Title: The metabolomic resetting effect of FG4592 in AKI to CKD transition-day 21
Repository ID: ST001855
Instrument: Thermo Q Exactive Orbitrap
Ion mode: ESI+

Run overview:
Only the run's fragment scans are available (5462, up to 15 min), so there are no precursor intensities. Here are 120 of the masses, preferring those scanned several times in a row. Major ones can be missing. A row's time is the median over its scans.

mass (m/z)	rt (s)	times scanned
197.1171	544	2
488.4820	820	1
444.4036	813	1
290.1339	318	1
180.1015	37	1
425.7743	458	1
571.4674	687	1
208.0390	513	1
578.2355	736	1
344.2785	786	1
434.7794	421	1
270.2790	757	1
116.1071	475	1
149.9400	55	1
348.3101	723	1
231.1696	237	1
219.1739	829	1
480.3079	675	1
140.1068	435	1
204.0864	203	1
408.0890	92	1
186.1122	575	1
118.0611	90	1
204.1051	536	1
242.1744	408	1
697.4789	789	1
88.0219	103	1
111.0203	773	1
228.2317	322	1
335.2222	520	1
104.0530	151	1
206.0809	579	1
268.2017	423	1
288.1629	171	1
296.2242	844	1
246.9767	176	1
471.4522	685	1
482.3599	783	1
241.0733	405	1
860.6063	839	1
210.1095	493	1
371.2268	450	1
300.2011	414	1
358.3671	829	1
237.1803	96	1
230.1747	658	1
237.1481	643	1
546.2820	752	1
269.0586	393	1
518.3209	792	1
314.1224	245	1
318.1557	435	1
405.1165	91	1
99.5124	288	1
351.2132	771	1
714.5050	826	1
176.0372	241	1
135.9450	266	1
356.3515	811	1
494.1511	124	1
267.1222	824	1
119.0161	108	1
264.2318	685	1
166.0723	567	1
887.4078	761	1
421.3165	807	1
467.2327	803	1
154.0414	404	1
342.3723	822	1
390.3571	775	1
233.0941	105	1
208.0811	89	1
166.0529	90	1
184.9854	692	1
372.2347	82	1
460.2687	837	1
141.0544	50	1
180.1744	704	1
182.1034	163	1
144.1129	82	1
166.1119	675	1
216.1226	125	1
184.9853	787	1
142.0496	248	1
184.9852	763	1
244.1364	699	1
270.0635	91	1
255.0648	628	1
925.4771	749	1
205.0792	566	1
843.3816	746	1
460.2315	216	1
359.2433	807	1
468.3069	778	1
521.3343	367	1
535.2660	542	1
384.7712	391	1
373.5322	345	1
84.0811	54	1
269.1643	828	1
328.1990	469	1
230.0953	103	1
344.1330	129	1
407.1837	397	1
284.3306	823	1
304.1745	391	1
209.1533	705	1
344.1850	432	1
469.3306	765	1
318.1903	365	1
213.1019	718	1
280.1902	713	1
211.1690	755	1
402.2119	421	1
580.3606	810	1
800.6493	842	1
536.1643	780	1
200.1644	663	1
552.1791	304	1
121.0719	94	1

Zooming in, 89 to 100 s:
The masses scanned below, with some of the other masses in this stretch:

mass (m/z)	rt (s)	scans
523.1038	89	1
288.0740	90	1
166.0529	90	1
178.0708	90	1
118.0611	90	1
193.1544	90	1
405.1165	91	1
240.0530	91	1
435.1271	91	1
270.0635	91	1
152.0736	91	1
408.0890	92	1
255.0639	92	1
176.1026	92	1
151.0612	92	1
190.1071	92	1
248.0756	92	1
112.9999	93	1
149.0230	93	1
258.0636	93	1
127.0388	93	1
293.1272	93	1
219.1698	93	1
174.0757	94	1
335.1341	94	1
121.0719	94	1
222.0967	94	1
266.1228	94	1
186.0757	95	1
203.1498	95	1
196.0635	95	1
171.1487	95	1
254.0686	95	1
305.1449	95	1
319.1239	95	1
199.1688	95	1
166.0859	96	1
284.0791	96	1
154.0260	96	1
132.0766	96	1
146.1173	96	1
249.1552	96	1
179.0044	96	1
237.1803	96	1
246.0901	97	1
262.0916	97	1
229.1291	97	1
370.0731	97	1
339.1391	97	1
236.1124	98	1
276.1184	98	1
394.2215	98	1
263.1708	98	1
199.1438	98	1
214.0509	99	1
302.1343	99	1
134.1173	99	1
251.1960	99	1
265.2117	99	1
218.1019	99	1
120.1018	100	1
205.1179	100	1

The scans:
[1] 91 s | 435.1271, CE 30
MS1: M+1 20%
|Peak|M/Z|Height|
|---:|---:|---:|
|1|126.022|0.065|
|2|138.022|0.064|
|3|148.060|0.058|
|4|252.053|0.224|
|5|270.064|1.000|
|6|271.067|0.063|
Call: Candidate ion formulas, none certain: C15H24N4O9P+ 0.62. Top candidate: [M+H]+ of C15H23N4O9P. Assuming C15H24N4O9P+: assigned ions: 270.064 C10H13N3O4P+, 252.053 C10H11N3O3P+, 148.060 C5H10NO4+.

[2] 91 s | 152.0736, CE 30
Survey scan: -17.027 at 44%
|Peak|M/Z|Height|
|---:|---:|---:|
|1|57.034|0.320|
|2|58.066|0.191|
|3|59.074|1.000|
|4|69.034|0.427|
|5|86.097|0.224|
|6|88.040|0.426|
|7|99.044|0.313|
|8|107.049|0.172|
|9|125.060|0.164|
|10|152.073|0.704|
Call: By mass alone: 86.097 C5H12N+.

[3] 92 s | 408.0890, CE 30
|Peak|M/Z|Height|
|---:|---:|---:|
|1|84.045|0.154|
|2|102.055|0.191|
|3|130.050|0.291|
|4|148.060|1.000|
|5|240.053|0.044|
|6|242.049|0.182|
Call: By mass alone: 130.050 C5H8NO3+, 102.055 C4H8NO2+, 84.045 C4H6NO+.

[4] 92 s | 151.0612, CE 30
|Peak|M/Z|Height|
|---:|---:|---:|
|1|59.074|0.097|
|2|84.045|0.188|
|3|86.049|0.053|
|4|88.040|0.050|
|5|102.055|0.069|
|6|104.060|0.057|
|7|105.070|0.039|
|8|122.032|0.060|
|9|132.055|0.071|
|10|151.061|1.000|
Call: Tentative composition C6H7N4O+. The call may need more than this one scan.

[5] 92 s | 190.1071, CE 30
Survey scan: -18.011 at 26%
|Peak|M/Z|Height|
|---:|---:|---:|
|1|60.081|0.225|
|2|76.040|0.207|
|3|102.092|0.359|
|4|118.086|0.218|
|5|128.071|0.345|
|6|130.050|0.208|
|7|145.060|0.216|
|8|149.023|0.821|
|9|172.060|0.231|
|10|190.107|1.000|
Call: Composition C8H16NO4+; not identified further. (p = 0.99).
Peak assignments:
  190.107: C8H16NO4+ precursor
  130.050: C5H8NO3+ loss of C3H8O
  128.071: C6H10NO2+ loss of C2H6O2
  118.086: C5H12NO2+ loss of C3H4O2
  102.092: C5H12NO+ loss of C3H4O3
  76.040: C2H6NO2+
  60.081: C3H10N+

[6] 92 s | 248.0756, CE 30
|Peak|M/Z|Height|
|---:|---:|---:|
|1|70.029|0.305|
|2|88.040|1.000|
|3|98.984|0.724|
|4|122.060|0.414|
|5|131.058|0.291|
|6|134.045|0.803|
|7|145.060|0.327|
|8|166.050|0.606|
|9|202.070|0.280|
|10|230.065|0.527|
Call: C9H14NO7+; most likely C9H13NO7 as [M+H]+. No structure assigned. (p = 0.78).
Peak assignments:
  166.050: C8H8NO3+
  134.045: C4H8NO4+
  122.060: C7H8NO+
  88.040: C3H6NO2+
  70.029: C3H4NO+

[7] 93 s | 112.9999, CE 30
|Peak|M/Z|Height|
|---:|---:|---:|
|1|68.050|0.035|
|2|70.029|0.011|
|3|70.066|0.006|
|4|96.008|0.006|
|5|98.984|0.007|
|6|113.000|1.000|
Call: Unknown.

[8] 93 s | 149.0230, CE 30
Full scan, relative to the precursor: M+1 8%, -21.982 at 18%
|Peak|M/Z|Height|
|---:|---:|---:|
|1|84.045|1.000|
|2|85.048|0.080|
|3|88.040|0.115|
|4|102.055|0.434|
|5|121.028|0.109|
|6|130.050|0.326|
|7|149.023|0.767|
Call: Tentative composition C8H5O3+. Some main peaks are unassigned, so the spectrum may be mixed.

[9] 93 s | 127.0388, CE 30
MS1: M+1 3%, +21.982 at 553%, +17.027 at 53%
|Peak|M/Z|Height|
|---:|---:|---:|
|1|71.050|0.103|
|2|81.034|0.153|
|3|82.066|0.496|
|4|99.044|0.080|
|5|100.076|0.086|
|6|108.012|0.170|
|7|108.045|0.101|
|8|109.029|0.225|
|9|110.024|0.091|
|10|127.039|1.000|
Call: Composition C6H7O3+; not identified further.

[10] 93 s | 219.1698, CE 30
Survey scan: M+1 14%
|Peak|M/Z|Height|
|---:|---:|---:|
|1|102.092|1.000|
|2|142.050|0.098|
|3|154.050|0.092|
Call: By mass alone: 102.092 C5H12NO+. Candidate ion formulas, none certain: C10H23N2O3+ 0.67.

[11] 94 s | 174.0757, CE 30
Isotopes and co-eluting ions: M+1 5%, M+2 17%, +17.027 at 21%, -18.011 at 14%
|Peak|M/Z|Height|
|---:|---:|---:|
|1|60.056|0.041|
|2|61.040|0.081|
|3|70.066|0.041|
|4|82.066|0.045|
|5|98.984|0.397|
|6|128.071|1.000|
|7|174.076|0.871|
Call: C7H12NO4+; most likely C7H11NO4 as [M+H]+. No structure assigned. (p = 0.87).
Peak assignments:
  174.076: C7H12NO4+ precursor
  128.071: C6H10NO2+ loss of CH2O2
  82.066: C5H8N+ loss of C2H4O4
  70.066: C4H8N+

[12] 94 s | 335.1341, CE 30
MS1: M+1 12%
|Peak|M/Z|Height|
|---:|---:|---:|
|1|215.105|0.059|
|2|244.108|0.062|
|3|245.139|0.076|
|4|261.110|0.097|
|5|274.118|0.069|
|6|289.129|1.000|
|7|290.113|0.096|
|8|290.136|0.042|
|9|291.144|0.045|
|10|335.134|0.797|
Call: Tentative composition C15H19N4O5+. This scan alone may not settle the call. (p = 0.69).
Peak assignments:
  335.134: C15H19N4O5+ precursor
  290.113: C14H16N3O4+ loss of CH3NO
  289.129: C14H17N4O3+ loss of CH2O2
  274.118: C14H16N3O3+ loss of CH3NO2
  245.139: C13H17N4O+ loss of C2H2O4
  244.108: C13H14N3O2+ loss of C2H5NO3

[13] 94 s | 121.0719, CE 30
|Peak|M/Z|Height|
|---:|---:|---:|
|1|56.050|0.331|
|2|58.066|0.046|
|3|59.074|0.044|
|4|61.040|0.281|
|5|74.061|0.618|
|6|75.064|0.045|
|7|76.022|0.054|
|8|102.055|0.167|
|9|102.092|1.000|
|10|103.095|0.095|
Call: Tentative composition C2H9N4O2+. The call may need more than this one scan.

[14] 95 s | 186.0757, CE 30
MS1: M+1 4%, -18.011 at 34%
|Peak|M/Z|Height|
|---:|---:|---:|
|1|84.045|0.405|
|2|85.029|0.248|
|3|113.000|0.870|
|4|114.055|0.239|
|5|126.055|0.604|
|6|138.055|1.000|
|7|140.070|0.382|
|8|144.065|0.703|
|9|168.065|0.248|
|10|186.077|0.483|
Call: C8H12NO4+; most likely C8H15NO6 as [M+H-2H2O]+. No structure assigned. (p = 0.88).
Ranked candidates:
  N-acetylglucosamine, CC(=O)NC1C(O)OC(CO)C(O)C1O as [M+H-2H2O]+ 0.23
  N-Acetyl-D-Mannosamine, CC(=O)NC(C=O)C(O)C(O)C(O)CO as [M+H-2H2O]+ 0.18
  CC(=O)NC1C2OCC(O2)C(O)C1O as [M+H-H2O]+ 0.06
  2-Acetamidoglucal, CC(=O)NC1=COC(CO)C(O)C1O as [M+H-H2O]+ 0.03
  other 0.50
Peak assignments:
  186.077: C8H12NO4+ precursor
  168.065: C8H10NO3+ loss of H2O
  144.065: C6H10NO3+ loss of C2H2O
  140.070: C7H10NO2+ loss of CH2O2
  138.055: C7H8NO2+ loss of CH4O2
  126.055: C6H8NO2+ loss of C2H4O2
  114.055: C5H8NO2+ loss of C3H4O2
  85.029: C4H5O2+
  84.045: C4H6NO+

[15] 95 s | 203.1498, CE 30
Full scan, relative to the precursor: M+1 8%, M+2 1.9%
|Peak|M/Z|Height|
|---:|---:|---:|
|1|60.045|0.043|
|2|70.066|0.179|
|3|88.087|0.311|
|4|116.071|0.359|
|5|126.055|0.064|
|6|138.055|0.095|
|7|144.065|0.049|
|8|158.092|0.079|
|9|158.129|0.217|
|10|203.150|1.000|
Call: Tentatively Symmetric dimethylarginine, CN=C(NC)NCCCC(N)C(=O)O (C8H18N4O2, [M+H]+). (p = 0.52).
Ranked candidates for C8H18N4O2 [M+H]+:
  Symmetric dimethylarginine, CN=C(NC)NCCCC(N)C(=O)O 0.52
  N,N-dimethylarginine, [H]N=C(NCCCC(N)C(=O)O)N(C)C 0.12
  other 0.36
Peak assignments:
  203.150: C8H19N4O2+ precursor
  158.129: C7H16N3O+ loss of CH3NO
  158.092: C6H12N3O2+ loss of C2H7N
  116.071: C5H10NO2+ loss of C3H9N3
  88.087: C3H10N3+
  70.066: C4H8N+
  60.045: C2H6NO+

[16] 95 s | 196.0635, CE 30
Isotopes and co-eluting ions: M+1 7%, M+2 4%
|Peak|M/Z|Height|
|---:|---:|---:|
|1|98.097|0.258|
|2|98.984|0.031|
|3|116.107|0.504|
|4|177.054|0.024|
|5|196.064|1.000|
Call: C6H14NO4S+; most likely C6H13NO4S as [M+H]+. No structure assigned. (p = 0.92).
Peak assignments:
  196.064: C6H14NO4S+ precursor
  116.107: C6H14NO+ loss of SO3
  98.097: C6H12N+ loss of H2O4S

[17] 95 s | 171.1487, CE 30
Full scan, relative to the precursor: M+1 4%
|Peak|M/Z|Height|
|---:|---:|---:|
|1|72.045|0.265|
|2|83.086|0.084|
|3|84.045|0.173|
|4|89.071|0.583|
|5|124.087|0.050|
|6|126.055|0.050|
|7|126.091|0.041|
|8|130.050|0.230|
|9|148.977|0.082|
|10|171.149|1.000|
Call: Tentative composition C9H19N2O+. (p = 0.66).
Ranked candidates for C9H18N2O [M+H]+:
  3-Cyclohexyl-1,1-dimethylurea, CN(C)C(=O)NC1CCCCC1 0.39
  other 0.61
Peak assignments:
  171.149: C9H19N2O+ precursor
  126.091: C7H12NO+ loss of C2H7N
  89.071: C3H9N2O+ loss of C6H10
  84.045: C4H6NO+ loss of C5H13N
  83.086: C6H11+ loss of C3H8N2O
  72.045: C3H6NO+ loss of C6H13N

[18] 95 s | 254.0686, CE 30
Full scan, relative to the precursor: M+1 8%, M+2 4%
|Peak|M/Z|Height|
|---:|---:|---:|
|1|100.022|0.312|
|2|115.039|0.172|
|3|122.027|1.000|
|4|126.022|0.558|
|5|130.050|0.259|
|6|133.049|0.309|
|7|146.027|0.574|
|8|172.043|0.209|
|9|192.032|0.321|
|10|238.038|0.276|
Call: C8H16NO6S+; most likely C8H15NO6S as [M+H]+. No structure assigned. (p = 0.98).
Ranked candidates for C8H15NO6S [M+H]+:
  Ribose-cysteine, O=C(O)C1CSC(C(O)C(O)C(O)CO)N1 0.21
  O=C(O)C(CS)NC1OCC(O)C(O)C1O 0.14
  O=C(O)C(CS)NC1OC(CO)C(O)C1O 0.13
  other 0.52
Peak assignments:
  238.038: C7H12NO6S+ loss of CH4
  192.032: C6H10NO4S+ loss of C2H6O2
  172.043: C7H10NO2S+
  146.027: C5H8NO2S+
  133.049: C5H9O4+
  130.050: C5H8NO3+
  126.022: C2H8NO3S+
  122.027: C3H8NO2S+
  115.039: C5H7O3+
  100.022: C4H6NS+

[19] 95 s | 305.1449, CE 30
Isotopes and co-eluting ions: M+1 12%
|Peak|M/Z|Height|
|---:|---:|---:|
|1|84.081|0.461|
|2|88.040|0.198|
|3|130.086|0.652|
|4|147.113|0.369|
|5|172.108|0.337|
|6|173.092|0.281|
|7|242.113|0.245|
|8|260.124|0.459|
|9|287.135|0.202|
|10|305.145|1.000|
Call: C11H21N4O6+; most likely C11H20N4O6 as [M+H]+. No structure assigned. (p = 0.98).
Ranked candidates for C11H20N4O6 [M+H]+:
  N=C(NCCCCC(N)C(=O)O)NC(CC(=O)O)C(=O)O (in silico) 0.12
  other 0.88
Peak assignments:
  305.145: C11H21N4O6+ precursor
  287.135: C11H19N4O5+ loss of H2O
  260.124: C10H18N3O5+ loss of CH3NO
  242.113: C10H16N3O4+ loss of CH5NO2
  173.092: C7H13N2O3+
  172.108: C7H14N3O2+
  147.113: C6H15N2O2+
  130.086: C6H12NO2+
  88.040: C3H6NO2+
  84.081: C5H10N+

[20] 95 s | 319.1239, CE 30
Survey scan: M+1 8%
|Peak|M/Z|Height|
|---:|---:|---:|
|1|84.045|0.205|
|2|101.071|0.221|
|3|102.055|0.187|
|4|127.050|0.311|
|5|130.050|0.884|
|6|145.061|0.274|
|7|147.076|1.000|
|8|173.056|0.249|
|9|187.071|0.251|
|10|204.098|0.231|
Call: C11H19N4O7+; most likely C11H18N4O7 as [M+H]+. No structure assigned. (p = 1.00).
Peak assignments:
  204.098: C7H14N3O4+
  187.071: C7H11N2O4+
  173.056: C6H9N2O4+
  147.076: C5H11N2O3+
  145.061: C5H9N2O3+
  130.050: C5H8NO3+
  127.050: C5H7N2O2+
  102.055: C4H8NO2+
  101.071: C4H9N2O+
  84.045: C4H6NO+

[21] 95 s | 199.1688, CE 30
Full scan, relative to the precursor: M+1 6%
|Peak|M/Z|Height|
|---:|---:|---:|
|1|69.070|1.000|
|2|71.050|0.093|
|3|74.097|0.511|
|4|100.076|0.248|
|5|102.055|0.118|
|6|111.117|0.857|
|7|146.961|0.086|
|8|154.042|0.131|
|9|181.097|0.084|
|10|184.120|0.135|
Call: C12H23O2+; most likely C12H22O2 as [M+H]+. No structure assigned. (p = 0.91).
Peak assignments:
  111.117: C8H15+ loss of C4H8O2
  71.050: C4H7O+
  69.070: C5H9+

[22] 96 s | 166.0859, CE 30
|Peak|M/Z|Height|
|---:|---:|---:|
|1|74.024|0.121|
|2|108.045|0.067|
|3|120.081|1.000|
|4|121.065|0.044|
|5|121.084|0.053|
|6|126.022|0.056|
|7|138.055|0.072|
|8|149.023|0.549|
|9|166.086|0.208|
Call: [M+H]+ of C9H11NO2, probably Phenylalanine, NC(Cc1ccccc1)C(=O)O. (p = 0.82) The spectrum may be mixed.
Ranked candidates for C9H11NO2 [M+H]+:
  Phenylalanine, NC(Cc1ccccc1)C(=O)O 0.82
  other 0.18
Peak assignments:
  166.086: C9H12NO2+ precursor
  138.055: C7H8NO2+ loss of C2H4
  121.065: C8H9O+ loss of CH3NO
  120.081: C8H10N+ phenylalanine immonium
  108.045: C6H6NO+ loss of C3H6O
  74.024: C2H4NO2+ loss of C7H8

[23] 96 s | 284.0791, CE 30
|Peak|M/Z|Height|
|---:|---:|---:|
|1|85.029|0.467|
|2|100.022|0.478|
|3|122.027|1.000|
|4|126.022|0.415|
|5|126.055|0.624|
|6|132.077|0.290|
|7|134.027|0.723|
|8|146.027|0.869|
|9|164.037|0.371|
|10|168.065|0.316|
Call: Composition C9H18NO7S+; not identified further. This scan alone may not settle the call. (p = 0.95).
Peak assignments:
  168.065: C8H10NO3+
  164.037: C5H10NO3S+
  146.027: C5H8NO2S+
  134.027: C4H8NO2S+
  126.055: C6H8NO2+
  126.022: C2H8NO3S+
  122.027: C3H8NO2S+
  100.022: C4H6NS+
  85.029: C4H5O2+

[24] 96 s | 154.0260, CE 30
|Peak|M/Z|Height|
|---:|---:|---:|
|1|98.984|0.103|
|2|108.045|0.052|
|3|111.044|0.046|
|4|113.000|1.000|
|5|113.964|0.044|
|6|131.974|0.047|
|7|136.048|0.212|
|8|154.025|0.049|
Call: [M+K]+ of C5H9NO2, probably Proline, O=C(O)C1CCCN1. (p = 0.79) Class: Carboxylic acids and derivatives. Another ion of the same compound would help confirm this. The spectrum may be mixed.
Peak assignments:
  154.025: C5H9KNO2+ precursor
  113.000: C3H6KO2+ loss of C2H3N
  98.984: C2H4KO2+ loss of C3H5N

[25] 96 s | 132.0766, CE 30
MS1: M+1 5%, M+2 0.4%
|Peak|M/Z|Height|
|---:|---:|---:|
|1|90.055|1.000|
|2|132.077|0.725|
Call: Composition C4H10N3O2+; not identified further. (p = 1.00).
Peak assignments:
  132.077: C4H10N3O2+ precursor
  90.055: C3H8NO2+ loss of CH2N2

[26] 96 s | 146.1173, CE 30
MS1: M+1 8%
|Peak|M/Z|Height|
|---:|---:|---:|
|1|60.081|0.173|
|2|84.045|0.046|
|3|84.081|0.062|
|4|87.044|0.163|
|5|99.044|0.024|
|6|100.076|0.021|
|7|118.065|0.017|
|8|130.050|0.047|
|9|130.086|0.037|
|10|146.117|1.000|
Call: Composition C7H16NO2+; not identified further. (p = 1.00).
Peak assignments:
  146.117: C7H16NO2+ precursor
  130.086: C6H12NO2+ loss of CH4
  100.076: C5H10NO+ loss of C2H6O
  87.044: C4H7O2+ loss of C3H9N
  84.081: C5H10N+ loss of C2H6O2
  84.045: C4H6NO+
  60.081: C3H10N+ loss of C4H6O2

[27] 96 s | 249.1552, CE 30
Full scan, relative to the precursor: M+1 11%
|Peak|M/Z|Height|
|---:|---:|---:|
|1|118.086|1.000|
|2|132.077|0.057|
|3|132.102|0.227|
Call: Tentative composition C9H21N4O4+. (p = 0.56).
Peak assignments:
  132.102: C6H14NO2+
  132.077: C4H10N3O2+
  118.086: C5H12NO2+

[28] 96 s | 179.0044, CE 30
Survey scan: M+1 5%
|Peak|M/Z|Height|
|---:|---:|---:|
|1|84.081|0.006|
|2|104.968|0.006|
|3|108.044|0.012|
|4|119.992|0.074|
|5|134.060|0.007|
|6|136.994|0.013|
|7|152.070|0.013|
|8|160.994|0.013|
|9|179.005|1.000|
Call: Mass differences fit H2O to 160.994, C2H2O to 136.994.

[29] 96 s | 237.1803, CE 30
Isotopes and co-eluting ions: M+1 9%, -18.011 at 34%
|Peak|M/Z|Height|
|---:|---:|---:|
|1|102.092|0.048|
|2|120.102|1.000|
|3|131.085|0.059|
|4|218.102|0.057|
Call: Candidate ion formulas, none certain: C10H25N2O4+ 0.79. Assuming C10H25N2O4+: assigned product ions: 120.102 C5H14NO2+, 102.092 C5H12NO+.

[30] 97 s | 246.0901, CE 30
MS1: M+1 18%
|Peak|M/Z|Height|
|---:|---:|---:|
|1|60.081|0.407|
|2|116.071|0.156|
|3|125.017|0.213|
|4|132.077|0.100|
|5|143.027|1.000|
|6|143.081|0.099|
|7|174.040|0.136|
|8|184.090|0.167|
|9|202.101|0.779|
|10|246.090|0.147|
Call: C9H16N3O3S+; most likely C9H16N3O3S as [M]+. No structure assigned. (p = 0.72).
Ranked candidates:
  C[N+](C)(C)C(C(=O)[O-])C(O)c1c[nH]c(=S)[nH]1 as [M]+ 0.18
  C[N+](C)(C)C(Cc1cnc(SO)[nH]1)C(=O)O as [M]+ 0.06
  other 0.76
Peak assignments:
  246.090: C9H16N3O3S+ precursor
  202.101: C8H16N3OS+ loss of CO2
  184.090: C8H14N3S+ loss of CH2O3
  143.081: C6H11N2O2+
  143.027: C5H7N2OS+
  132.077: C4H10N3O2+
  125.017: C5H5N2S+
  116.071: C5H10NO2+
  60.081: C3H10N+

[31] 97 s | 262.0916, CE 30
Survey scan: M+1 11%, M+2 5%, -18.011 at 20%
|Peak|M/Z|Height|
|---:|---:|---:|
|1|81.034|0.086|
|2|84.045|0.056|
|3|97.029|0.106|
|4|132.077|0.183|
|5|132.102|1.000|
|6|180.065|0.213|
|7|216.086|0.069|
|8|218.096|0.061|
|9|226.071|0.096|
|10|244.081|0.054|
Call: C10H16NO7+; most likely C10H15NO7 as [M+H]+. No structure assigned. (p = 0.85).
Peak assignments:
  244.081: C10H14NO6+ loss of H2O
  226.071: C10H12NO5+ loss of 2 H2O
  216.086: C9H14NO5+ loss of CH2O2
  180.065: C9H10NO3+
  132.102: C6H14NO2+
  97.029: C5H5O2+
  84.045: C4H6NO+
  81.034: C5H5O+

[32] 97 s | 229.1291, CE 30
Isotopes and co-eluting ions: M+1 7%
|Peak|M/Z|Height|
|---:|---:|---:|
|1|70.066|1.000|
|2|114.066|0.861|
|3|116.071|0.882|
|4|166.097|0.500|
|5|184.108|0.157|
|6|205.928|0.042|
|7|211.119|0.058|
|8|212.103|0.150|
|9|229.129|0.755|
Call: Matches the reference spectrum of N(delta)-(5-Methyl-4-oxo-2-imidazolin-2-yl)ornithine. Formula C9H16N4O3, ion [M+H]+, structure CC1N=C(NCCCC(N)C(=O)O)NC1=O. Could also be Cc1[nH]c(NCCCC(N)C(=O)O)nc1O.
Peak assignments:
  229.129: C9H17N4O3+ precursor
  212.103: C9H14N3O3+ loss of NH3
  211.119: C9H15N4O2+ loss of H2O
  184.108: C8H14N3O2+ loss of CH3NO
  166.097: C8H12N3O+ loss of CH5NO2
  116.071: C5H10NO2+
  114.066: C4H8N3O+
  70.066: C4H8N+

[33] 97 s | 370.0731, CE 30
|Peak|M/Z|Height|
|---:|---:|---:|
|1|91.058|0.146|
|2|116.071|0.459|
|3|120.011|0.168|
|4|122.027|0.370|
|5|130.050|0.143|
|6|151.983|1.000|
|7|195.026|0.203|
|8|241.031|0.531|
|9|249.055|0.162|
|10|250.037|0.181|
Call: Tentatively NC(CCC(=O)NC(CSSCC(N)C(=O)O)C(=O)O)C(=O)O (C11H19N3O7S2, [M+H]+). (p = 0.58).
Ranked candidates for C11H19N3O7S2 [M+H]+:
  NC(CCC(=O)NC(CSSCC(N)C(=O)O)C(=O)O)C(=O)O 0.58
  other 0.42
Peak assignments:
  249.055: C8H13N2O5S+
  241.031: C6H13N2O4S2+
  130.050: C5H8NO3+
  122.027: C3H8NO2S+
  120.011: C3H6NO2S+
  116.071: C5H10NO2+
  91.058: C4H11S+

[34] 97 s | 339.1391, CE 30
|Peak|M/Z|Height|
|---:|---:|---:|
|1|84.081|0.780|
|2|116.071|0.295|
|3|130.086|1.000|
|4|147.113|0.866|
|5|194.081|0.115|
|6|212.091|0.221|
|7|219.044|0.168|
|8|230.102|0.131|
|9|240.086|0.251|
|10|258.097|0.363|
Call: Tentative composition C12H23N2O9+. (p = 0.83).
Peak assignments:
  258.097: C11H16NO6+
  240.086: C11H14NO5+
  230.102: C10H16NO5+
  212.091: C10H14NO4+
  194.081: C10H12NO3+
  147.113: C6H15N2O2+
  130.086: C6H12NO2+
  116.071: C5H10NO2+
  84.081: C5H10N+

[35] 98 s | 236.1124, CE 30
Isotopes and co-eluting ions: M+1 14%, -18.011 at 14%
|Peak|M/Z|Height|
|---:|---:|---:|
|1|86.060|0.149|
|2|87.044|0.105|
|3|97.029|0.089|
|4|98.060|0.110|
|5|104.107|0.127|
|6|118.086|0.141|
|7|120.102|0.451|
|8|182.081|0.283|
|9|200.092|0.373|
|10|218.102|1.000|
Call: C9H18NO6+; most likely C9H17NO6 as [M+H]+. No structure assigned. (p = 0.95).
Peak assignments:
  218.102: C9H16NO5+ loss of H2O
  200.092: C9H14NO4+ loss of 2 H2O
  182.081: C9H12NO3+ loss of 3 H2O
  120.102: C5H14NO2+
  118.086: C5H12NO2+
  104.107: C5H14NO+
  98.060: C5H8NO+
  97.029: C5H5O2+
  87.044: C4H7O2+
  86.060: C4H8NO+

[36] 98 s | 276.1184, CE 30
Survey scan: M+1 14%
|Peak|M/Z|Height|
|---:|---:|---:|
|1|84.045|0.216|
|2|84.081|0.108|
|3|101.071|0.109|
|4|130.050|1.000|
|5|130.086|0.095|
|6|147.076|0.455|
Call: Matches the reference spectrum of gamma-Glutamylglutamine. Formula C10H17N3O6, ion [M+H]+, structure C(O)(CCC(N)C(=O)O)=NC(CCC(=N)O)C(=O)O. The isomer Glu-Gln (NC(=O)CCC(NC(=O)C(N)CCC(=O)O)C(=O)O) fits about as well.
Peak assignments:
  147.076: C5H11N2O3+
  130.050: C5H8NO3+
  101.071: C4H9N2O+
  84.045: C4H6NO+

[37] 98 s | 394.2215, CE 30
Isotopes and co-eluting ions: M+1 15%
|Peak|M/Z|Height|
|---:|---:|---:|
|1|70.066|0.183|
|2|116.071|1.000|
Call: Tentative composition C21H32NO6+. (p = 0.56).
Ranked candidates for C21H31NO6 [M+H]+:
  COC1COC(=O)CC=CC(C)COC(=O)C2CCCN2C(=O)CC=CC1C 0.06
  Cc1c(CCCCC(=O)O)oc(CCCCC(=O)N2CCCC2C(=O)O)c1C (in silico) 0.05
  other 0.89
Peak assignments:
  116.071: C5H10NO2+
  70.066: C4H8N+

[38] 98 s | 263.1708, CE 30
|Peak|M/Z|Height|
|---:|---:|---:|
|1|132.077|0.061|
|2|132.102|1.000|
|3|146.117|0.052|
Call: Tentative composition C10H23N4O4+. The call may need more than this one scan. (p = 0.81) The spectrum may be mixed.
Peak assignments:
  146.117: C7H16NO2+
  132.102: C6H14NO2+
  132.077: C4H10N3O2+

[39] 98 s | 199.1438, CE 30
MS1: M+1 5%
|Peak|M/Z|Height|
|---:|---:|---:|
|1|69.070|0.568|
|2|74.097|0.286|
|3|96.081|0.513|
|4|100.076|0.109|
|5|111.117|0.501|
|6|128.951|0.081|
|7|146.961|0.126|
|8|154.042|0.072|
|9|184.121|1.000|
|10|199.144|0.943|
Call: Composition C10H19N2O2+; not identified further. (p = 0.94).
Peak assignments:
  199.144: C10H19N2O2+ precursor
  111.117: C8H15+ loss of C2H4N2O2
  100.076: C5H10NO+ loss of C5H9NO
  96.081: C6H10N+
  74.097: C4H12N+
  69.070: C5H9+

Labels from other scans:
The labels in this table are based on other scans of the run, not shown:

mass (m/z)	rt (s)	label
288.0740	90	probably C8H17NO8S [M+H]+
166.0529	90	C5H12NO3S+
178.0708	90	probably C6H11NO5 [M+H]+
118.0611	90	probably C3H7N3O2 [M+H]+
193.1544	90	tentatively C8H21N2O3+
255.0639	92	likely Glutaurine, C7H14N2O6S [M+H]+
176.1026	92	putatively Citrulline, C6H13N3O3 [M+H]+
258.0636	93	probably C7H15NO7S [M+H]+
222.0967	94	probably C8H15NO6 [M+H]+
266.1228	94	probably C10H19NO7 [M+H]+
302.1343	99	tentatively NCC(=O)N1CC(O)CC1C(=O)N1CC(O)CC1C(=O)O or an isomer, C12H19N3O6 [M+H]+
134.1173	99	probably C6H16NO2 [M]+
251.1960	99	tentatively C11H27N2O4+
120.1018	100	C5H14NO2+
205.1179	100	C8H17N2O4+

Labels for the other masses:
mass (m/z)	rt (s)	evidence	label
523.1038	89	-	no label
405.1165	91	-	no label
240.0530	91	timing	probably [M+H-H2O]+ of the molecule that gives 258.0636 (C7H15NO7S)
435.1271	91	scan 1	no label
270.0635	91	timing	probably [M+H-H2O]+ of the molecule that gives 288.0740 (C8H17NO8S)
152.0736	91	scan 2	no label
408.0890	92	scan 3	no label
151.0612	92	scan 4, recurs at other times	tentatively C6H7N4O+ (perhaps background, or a peak's tail)
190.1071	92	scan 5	C8H16NO4+
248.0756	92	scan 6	probably C9H13NO7 [M+H]+
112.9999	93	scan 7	no label
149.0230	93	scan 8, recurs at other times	tentatively C8H5O3+ (the spectrum may be mixed) (perhaps background, or a peak's tail)
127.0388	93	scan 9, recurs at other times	probably C6H7O3+ (perhaps background, or a peak's tail)
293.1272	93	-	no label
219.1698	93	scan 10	no label
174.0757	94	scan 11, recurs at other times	probably C7H11NO4 [M+H]+ (perhaps background, or a peak's tail)
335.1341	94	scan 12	tentatively C15H19N4O5+
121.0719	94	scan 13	tentatively C2H9N4O2+
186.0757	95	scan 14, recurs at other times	probably C8H15NO6 [M+H-2H2O]+ (perhaps background, or a peak's tail)
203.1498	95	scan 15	tentatively Symmetric dimethylarginine, C8H18N4O2 [M+H]+
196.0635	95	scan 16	probably C6H13NO4S [M+H]+
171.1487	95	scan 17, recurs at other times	tentatively C9H19N2O+ (perhaps background, or a peak's tail)
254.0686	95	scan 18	probably C8H15NO6S [M+H]+
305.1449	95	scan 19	probably C11H20N4O6 [M+H]+
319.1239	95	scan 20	probably C11H18N4O7 [M+H]+
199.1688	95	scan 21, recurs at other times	probably C12H22O2 [M+H]+ (perhaps background, or a peak's tail)
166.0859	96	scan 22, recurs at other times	likely Phenylalanine, C9H11NO2 [M+H]+ (the spectrum may be mixed) (perhaps background, or a peak's tail)
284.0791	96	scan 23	probably C9H18NO7S+
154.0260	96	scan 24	likely Proline, C5H9NO2 [M+K]+ (the spectrum may be mixed)
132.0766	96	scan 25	C4H10N3O2+
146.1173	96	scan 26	C7H16NO2+
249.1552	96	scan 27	tentatively C9H21N4O4+
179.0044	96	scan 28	no label
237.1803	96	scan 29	no label
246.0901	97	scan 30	probably C9H16N3O3S [M]+
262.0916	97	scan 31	probably C10H15NO7 [M+H]+
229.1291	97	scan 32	putatively N(delta)-(5-Methyl-4-oxo-2-imidazolin-2-yl)ornithine or an isomer, C9H16N4O3 [M+H]+
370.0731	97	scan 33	tentatively NC(CCC(=O)NC(CSSCC(N)C(=O)O)C(=O)O)C(=O)O, C11H19N3O7S2 [M+H]+
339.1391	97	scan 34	tentatively C12H23N2O9+
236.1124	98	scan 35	probably C9H17NO6 [M+H]+
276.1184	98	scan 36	putatively gamma-Glutamylglutamine or an isomer, C10H17N3O6 [M+H]+
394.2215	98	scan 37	tentatively C21H32NO6+
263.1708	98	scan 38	tentatively C10H23N4O4+ (the spectrum may be mixed)
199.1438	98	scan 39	C10H19N2O2+
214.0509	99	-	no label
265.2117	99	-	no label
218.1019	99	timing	probably [M+H-H2O]+ of the molecule that gives 236.1124 (C9H17NO6)

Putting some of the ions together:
- At 90 s, 2 masses probably come from one molecule, C8H17NO8S: 288.0740 [M+H]+ and 270.0635 [M+H-H2O]+.
- At 93 s, 2 masses probably come from one molecule, C7H15NO7S: 258.0636 [M+H]+ and 240.0530 [M+H-H2O]+.
- At 98 s, 2 masses probably come from one molecule, C9H17NO6: 236.1124 [M+H]+ and 218.1019 [M+H-H2O]+.